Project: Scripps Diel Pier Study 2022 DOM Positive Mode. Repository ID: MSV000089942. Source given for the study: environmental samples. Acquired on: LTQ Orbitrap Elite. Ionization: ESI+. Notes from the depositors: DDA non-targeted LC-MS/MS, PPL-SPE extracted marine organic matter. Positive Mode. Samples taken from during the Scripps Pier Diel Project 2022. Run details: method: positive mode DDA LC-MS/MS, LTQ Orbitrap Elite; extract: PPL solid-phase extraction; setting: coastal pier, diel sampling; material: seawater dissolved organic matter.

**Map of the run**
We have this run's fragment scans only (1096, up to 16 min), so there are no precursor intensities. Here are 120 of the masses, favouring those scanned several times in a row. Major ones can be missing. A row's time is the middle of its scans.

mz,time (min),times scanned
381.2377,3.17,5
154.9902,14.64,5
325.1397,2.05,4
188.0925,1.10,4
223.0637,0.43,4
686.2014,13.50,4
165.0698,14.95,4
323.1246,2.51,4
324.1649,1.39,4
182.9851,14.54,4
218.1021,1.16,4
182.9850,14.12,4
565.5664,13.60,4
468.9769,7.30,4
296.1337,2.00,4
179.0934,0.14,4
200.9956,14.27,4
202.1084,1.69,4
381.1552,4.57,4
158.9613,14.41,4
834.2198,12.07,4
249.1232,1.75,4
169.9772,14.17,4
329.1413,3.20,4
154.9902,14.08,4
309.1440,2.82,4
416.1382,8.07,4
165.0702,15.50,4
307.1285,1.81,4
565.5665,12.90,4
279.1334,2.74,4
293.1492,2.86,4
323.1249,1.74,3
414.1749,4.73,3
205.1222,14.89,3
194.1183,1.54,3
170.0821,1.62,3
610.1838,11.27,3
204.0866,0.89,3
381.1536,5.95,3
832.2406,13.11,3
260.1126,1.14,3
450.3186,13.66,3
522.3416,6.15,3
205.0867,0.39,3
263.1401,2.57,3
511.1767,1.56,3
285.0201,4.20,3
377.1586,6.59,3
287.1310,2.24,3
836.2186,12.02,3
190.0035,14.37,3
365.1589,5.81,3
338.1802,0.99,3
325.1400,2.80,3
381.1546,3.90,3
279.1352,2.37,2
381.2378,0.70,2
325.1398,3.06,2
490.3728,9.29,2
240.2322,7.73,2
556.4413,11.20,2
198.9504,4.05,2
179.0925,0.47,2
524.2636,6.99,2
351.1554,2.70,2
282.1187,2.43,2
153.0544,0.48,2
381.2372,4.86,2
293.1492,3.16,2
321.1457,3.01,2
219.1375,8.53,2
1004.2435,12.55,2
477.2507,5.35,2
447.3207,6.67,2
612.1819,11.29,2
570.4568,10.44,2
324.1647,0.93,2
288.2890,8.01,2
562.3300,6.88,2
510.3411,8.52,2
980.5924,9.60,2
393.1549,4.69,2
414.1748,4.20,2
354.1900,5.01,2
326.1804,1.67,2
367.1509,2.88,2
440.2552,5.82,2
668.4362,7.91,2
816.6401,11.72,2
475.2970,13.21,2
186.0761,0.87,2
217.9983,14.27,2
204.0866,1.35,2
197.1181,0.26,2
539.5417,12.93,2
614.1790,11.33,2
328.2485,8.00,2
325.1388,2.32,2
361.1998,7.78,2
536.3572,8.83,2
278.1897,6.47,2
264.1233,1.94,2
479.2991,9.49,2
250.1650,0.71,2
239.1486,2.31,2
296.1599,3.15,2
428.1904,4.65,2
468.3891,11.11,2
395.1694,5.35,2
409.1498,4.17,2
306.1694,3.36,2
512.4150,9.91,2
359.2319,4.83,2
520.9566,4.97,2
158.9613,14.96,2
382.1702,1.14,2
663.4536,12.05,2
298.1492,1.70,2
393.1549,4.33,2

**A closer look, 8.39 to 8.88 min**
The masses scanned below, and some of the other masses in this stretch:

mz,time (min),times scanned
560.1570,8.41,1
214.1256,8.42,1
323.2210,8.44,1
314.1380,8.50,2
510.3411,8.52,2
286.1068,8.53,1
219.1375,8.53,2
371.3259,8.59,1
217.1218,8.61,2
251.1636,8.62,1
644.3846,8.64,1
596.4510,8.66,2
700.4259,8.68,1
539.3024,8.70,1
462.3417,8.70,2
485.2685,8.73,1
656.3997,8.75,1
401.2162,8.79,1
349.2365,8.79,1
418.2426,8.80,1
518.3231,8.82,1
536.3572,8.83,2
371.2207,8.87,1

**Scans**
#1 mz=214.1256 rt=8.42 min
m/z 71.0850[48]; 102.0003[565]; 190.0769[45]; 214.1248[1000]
Octhilinone, CCCCCCCCn1sccc1=O; C11H19NOS, [M+H]+. No standard was run. (p = 0.96).
Ranked candidates for C11H19NOS [M+H]+: Octhilinone, CCCCCCCCn1sccc1=O 0.96 | something else 0.04
Peak formulas, by exact mass: 214.1248 C11H20NOS+ (precursor) | 102.0003 C3H4NOS+ | 71.0850 C5H11+ from *CCCCC

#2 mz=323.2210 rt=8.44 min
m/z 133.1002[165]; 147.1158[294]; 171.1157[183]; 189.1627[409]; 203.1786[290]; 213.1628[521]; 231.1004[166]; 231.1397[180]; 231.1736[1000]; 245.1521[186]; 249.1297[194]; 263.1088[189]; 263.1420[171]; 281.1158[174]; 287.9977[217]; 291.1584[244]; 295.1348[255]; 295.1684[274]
The ion is C19H31O4+. (p = 0.95).
Peak formulas, by exact mass: 245.1521 C16H21O2+ | 231.1736 C16H23O+ | 213.1628 C16H21+ | 203.1786 C15H23+ | 189.1627 C14H21+ | 171.1157 C13H15+ | 147.1158 C11H15+ | 133.1002 C10H13+

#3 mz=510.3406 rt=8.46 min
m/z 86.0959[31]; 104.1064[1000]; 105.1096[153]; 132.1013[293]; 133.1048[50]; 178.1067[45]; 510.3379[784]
Likely LDGCC 18:4, CCC=CCC=CCC=CCC=CCCCCC(=O)OCC(O)COC(OCC[N+](C)(C)C)C(=O)[O-] or a close isomer (C28H47NO7, [M+H]+). (p = 0.77). Class: Fatty Acyls.
Peak formulas, by exact mass: 510.3379 C28H48NO7+ (precursor) | 178.1067 C7H16NO4+ | 132.1013 C6H14NO2+ | 104.1064 C5H14NO+

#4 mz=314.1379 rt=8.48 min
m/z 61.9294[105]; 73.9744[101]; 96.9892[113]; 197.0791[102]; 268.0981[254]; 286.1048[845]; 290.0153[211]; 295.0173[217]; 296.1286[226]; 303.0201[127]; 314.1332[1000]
The ion is C18H20NO4+. A better scan would help confirm this.

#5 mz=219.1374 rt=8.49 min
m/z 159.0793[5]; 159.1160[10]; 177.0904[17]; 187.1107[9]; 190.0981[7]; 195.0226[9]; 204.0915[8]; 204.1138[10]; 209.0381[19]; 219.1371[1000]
The ion is C14H19O2+. (p = 1.00).
Peak formulas, by exact mass: 219.1371 C14H19O2+ (precursor) | 204.1138 C13H16O2+• | 190.0981 C12H14O2+• | 187.1107 C13H15O+ | 177.0904 C11H13O2+ | 159.1160 C12H15+ | 159.0793 C11H11O+

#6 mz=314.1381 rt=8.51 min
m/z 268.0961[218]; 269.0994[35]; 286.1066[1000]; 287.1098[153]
Coumarin 314, CCOC(=O)c1cc2cc3c4c(c2oc1=O)CCCN4CCC3; C18H19NO4, [M+H]+. No standard was run. (p = 0.90). Class: Coumarins and derivatives.
Ranked candidates for C18H19NO4 [M+H]+: Coumarin 314, CCOC(=O)c1cc2cc3c4c(c2oc1=O)CCCN4CCC3 0.90 | something else 0.10
Peak formulas, by exact mass: 286.1066 C16H16NO4+ | 268.0961 C16H14NO3+

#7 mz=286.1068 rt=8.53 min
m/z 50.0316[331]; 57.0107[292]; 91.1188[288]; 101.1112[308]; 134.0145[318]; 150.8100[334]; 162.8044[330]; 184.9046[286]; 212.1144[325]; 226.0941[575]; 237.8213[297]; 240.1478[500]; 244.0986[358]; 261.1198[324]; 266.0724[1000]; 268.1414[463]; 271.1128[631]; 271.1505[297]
The ion is C16H16NO4+. A better scan would help confirm this.

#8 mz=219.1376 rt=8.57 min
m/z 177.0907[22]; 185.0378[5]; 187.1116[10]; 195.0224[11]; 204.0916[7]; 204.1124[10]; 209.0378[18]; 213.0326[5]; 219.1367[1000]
The ion is C14H19O2+. A better scan would help confirm this.

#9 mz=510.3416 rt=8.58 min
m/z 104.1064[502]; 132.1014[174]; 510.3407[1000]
Likely LDGCC 18:4, CCC=CCC=CCC=CCC=CCCCCC(=O)OCC(O)COC(OCC[N+](C)(C)C)C(=O)[O-] or a close isomer (C28H47NO7, [M+H]+). (p = 0.78). Class: Fatty Acyls.
Peak formulas, by exact mass: 510.3407 C28H48NO7+ (precursor) | 132.1014 C6H14NO2+ | 104.1064 C5H14NO+

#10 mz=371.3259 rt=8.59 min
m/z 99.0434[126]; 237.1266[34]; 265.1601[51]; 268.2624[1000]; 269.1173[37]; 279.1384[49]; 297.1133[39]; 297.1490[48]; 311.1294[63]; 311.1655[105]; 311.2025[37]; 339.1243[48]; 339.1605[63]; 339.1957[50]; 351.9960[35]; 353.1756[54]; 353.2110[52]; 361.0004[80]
The ion is C21H43N2O3+. (p = 0.99).
Peak formulas, by exact mass: 268.2624 C17H34NO+ | 99.0434 C5H7O2+

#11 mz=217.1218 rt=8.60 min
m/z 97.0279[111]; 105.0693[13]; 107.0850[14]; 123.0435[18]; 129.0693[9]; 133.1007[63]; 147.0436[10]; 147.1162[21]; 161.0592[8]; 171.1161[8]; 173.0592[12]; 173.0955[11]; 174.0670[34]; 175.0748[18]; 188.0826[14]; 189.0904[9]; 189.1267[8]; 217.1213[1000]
The ion is C14H17O2+. (p = 1.00).
Peak formulas, by exact mass: 217.1213 C14H17O2+ (precursor) | 189.1267 C13H17O+ | 189.0904 C12H13O2+ | 188.0826 C12H12O2+• | 175.0748 C11H11O2+ | 174.0670 C11H10O2+• | 173.0955 C12H13O+ | 173.0592 C11H9O2+ | 171.1161 C13H15+ | 161.0592 C10H9O2+ | 147.1162 C11H15+ | 147.0436 C9H7O2+ | 133.1007 C10H13+ | 129.0693 C10H9+ | 123.0435 C7H7O2+ | 107.0850 C8H11+ | 105.0693 C8H9+ | 97.0279 C5H5O2+

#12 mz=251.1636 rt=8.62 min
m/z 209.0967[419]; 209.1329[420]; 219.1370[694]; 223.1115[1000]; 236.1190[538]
Tentative composition C15H23O3+.

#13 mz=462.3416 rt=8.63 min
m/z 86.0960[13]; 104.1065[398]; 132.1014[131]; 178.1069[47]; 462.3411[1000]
[M+H]+ of C24H47NO7; a weak lead is LDGCC 14:0, CCCCCCCCCCCCCC(=O)OCC(O)COC(OCC[N+](C)(C)C)C(=O)[O-] or something close to it. (p = 0.63).
Peak formulas, by exact mass: 462.3411 C24H48NO7+ (precursor) | 178.1069 C7H16NO4+ | 132.1014 C6H14NO2+ | 104.1065 C5H14NO+

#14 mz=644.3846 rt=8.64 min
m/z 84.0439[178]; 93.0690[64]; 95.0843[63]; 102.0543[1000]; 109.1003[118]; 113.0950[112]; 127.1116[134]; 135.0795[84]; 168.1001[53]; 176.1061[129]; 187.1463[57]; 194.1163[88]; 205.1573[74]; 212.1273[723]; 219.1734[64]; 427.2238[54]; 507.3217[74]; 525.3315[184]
Small ions: 127.1116 C8H15O+, 109.1003 C8H13+, 102.0543 C4H8NO2+, 93.0690 C7H9+, 84.0439 C4H6NO+. Commonly read as 84.0439 (glutamate or glutamine fragment), though other structures fit.

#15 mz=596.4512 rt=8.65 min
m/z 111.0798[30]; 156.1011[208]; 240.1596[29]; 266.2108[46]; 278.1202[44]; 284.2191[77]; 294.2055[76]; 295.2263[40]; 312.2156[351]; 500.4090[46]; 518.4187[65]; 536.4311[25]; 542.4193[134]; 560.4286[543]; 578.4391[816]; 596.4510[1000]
The ion is C34H62NO7+. (p = 0.91).
Peak formulas, by exact mass: 596.4510 C34H62NO7+ (precursor) | 578.4391 C34H60NO6+ | 560.4286 C34H58NO5+ | 542.4193 C34H56NO4+ | 518.4187 C32H56NO4+ | 500.4090 C32H54NO3+ | 312.2156 C17H30NO4+ | 295.2263 C18H31O3+ | 294.2055 C17H28NO3+ | 266.2108 C16H28NO2+ | 156.1011 C8H14NO2+

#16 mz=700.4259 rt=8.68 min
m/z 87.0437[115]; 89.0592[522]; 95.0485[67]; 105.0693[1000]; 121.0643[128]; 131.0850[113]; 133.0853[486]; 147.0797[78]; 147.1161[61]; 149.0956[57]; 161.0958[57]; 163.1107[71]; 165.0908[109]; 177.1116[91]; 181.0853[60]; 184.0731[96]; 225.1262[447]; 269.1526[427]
Ion C36H62NO12+, likely [M+NH4]+ of C36H58O12; structure open. (p = 0.78).
Ranked candidates for C36H58O12 [M+NH4]+: CC(c1ccccc1)c1ccc(OCCOCCOCCOCCOCCOCCOCCOCCOCCOCCOCCO)cc1 (in silico) 0.09 | OCCOCCOCCOCCOCCOCCOCCOCCOCCOCCOCCOc1ccc(CCc2ccccc2)cc1 (in silico) 0.04 | something else 0.87
Peak formulas, by exact mass: 269.1526 C18H21O2+ | 225.1262 C16H17O+ | 181.0853 C10H13O3+ | 177.1116 C8H17O4+ | 165.0908 C10H13O2+ | 163.1107 C11H15O+ | 161.0958 C11H13O+ | 149.0956 C10H13O+ | 147.1161 C11H15+ | 147.0797 C10H11O+ | 133.0853 C6H13O3+ | 131.0850 C10H11+ | 121.0643 C8H9O+ | 105.0693 C8H9+ | 95.0485 C6H7O+ | 89.0592 C4H9O2+ | 87.0437 C4H7O2+

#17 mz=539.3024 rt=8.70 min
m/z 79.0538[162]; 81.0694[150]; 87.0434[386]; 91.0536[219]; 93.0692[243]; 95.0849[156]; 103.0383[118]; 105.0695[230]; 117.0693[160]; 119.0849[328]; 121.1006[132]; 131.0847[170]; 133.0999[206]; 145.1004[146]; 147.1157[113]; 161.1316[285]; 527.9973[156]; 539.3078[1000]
Small ions: 161.1316 C12H17+, 147.1157 C11H15+, 145.1004 C11H13+, 133.0999 C10H13+, 131.0847 C10H11+, 121.1006 C9H13+, 119.0849 C9H11+, 117.0693 C9H9+, 105.0695 C8H9+, 103.0383 C4H7O3+, 95.0849 C7H11+, 93.0692 C7H9+, 91.0536 C7H7+, 87.0434 C4H7O2+, 81.0694 C6H9+, 79.0538 C6H7+. Commonly read as 91.0536 (benzyl or tropylium), though other structures fit.

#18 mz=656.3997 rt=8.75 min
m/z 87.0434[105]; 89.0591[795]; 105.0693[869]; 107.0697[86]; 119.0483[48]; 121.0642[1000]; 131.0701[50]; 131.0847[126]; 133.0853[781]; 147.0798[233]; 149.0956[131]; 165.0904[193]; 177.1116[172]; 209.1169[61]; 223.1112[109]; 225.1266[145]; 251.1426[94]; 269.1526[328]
Ion C34H58NO11+, likely [M+NH4]+ of C34H54O11; structure open. (p = 0.97).
Ranked candidates for C34H54O11 [M+NH4]+: CC(c1ccccc1)c1ccc(OCCOCCOCCOCCOCCOCCOCCOCCOCCOCCO)cc1 (in silico) 0.08 | CC(c1ccccc1)c1ccccc1OCCOCCOCCOCCOCCOCCOCCOCCOCCOCCO (in silico) 0.03 | something else 0.89
Peak formulas, by exact mass: 269.1526 C18H21O2+ | 251.1426 C18H19O+ | 225.1266 C16H17O+ | 223.1112 C16H15O+ | 209.1169 C12H17O3+ | 177.1116 C8H17O4+ | 165.0904 C10H13O2+ | 149.0956 C10H13O+ | 147.0798 C10H11O+ | 133.0853 C6H13O3+ | 131.0847 C10H11+ | 131.0701 C6H11O3+ | 121.0642 C8H9O+ | 119.0483 C8H7O+ | 107.0697 C4H11O3+ | 105.0693 C8H9+ | 89.0591 C4H9O2+ | 87.0434 C4H7O2+

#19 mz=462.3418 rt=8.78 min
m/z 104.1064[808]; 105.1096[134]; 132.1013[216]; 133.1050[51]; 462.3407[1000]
Likely LDGCC 14:0, CCCCCCCCCCCCCC(=O)OCC(O)COC(OCC[N+](C)(C)C)C(=O)[O-] or a close isomer (C24H47NO7, [M+H]+). A better scan would help confirm this. (p = 0.70).
Ranked candidates for C24H47NO7 [M+H]+: LDGCC 14:0, CCCCCCCCCCCCCC(=O)OCC(O)COC(OCC[N+](C)(C)C)C(=O)[O-] 0.13 | something else 0.87
Peak formulas, by exact mass: 462.3407 C24H48NO7+ (precursor) | 132.1013 C6H14NO2+ | 104.1064 C5H14NO+

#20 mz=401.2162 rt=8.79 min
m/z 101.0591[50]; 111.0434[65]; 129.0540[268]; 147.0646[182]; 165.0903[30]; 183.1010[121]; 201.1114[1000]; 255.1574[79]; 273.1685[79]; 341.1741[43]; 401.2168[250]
The ion is C20H33O8+. (p = 1.00). Class: Carboxylic acids and derivatives.
Peak formulas, by exact mass: 401.2168 C20H33O8+ (precursor) | 273.1685 C14H25O5+ | 255.1574 C14H23O4+ | 201.1114 C10H17O4+ | 183.1010 C10H15O3+ | 147.0646 C6H11O4+ | 129.0540 C6H9O3+ | 111.0434 C6H7O2+ | 101.0591 C5H9O2+

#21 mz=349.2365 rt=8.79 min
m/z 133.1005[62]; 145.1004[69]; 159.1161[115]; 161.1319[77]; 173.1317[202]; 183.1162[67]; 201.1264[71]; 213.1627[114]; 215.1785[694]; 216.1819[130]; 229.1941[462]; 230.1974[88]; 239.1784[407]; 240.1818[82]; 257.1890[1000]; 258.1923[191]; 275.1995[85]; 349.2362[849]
Ion C21H33O4+, likely [M+H]+ of C21H32O4; structure open. (p = 0.75).
Peak formulas, by exact mass: 349.2362 C21H33O4+ (precursor) | 275.1995 C18H27O2+ | 257.1890 C18H25O+ | 239.1784 C18H23+ | 229.1941 C17H25+ | 215.1785 C16H23+ | 213.1627 C16H21+ | 201.1264 C14H17O+ | 183.1162 C14H15+ | 173.1317 C13H17+ | 161.1319 C12H17+ | 159.1161 C12H15+ | 145.1004 C11H13+ | 133.1005 C10H13+

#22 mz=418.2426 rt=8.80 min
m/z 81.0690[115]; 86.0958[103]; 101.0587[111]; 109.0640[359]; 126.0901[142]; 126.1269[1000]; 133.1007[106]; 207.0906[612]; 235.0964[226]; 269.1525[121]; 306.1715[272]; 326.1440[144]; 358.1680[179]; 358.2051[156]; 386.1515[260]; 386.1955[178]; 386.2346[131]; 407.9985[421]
Small ions: 133.1007 C10H13+, 126.1269 C8H16N+, 86.0958 C5H12N+, 81.0690 C6H9+.

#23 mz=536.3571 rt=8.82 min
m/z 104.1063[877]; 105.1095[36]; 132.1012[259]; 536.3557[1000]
Formula candidates: C30H50NO7+, score 0.72. Top candidate: [M+H]+ of C30H49NO7. If C30H50NO7+: fragment formulas: 132.1012 C6H14NO2+, 104.1063 C5H14NO+.

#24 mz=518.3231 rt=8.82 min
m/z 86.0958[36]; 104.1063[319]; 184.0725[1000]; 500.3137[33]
LPC 18:3, C26H48NO7P, [M+H]+; lysophosphatidylcholine by its class-specific fragments.
Peak formulas, by exact mass: 184.0725 C5H15NO4P+ | 104.1063 C5H14NO+

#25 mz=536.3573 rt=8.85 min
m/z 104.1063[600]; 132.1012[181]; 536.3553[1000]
Formula candidates: C30H50NO7+, score 0.76. Top candidate: [M+H]+ of C30H49NO7. If C30H50NO7+: assigned ions: 132.1012 C6H14NO2+, 104.1063 C5H14NO+.

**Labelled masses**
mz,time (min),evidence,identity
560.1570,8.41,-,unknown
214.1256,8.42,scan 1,"Octhilinone, C11H19NOS [M+H]+, usually a lab contaminant"
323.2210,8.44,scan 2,C19H31O4+
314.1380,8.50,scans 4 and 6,"Coumarin 314, C18H19NO4 [M+H]+, usually a lab contaminant"
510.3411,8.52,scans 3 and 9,"likely LDGCC 18:4 or an isomer, C28H47NO7 [M+H]+"
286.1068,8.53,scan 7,probably C16H16NO4+
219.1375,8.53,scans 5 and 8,C14H19O2+
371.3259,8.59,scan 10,C21H43N2O3+
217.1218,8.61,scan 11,C14H17O2+
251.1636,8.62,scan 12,tentatively C15H23O3+
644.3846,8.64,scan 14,unknown
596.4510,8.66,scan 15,C34H62NO7+
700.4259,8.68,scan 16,probably C36H58O12 [M+NH4]+
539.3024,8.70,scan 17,unknown
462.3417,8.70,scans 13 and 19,"likely LDGCC 14:0 or an isomer, C24H47NO7 [M+H]+"
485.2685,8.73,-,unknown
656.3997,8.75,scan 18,probably C34H54O11 [M+NH4]+
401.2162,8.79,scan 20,C20H33O8+
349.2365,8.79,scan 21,probably C21H32O4 [M+H]+
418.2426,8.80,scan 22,unknown
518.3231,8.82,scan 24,"LPC 18:3, C26H48NO7P [M+H]+"
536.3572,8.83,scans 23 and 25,unknown
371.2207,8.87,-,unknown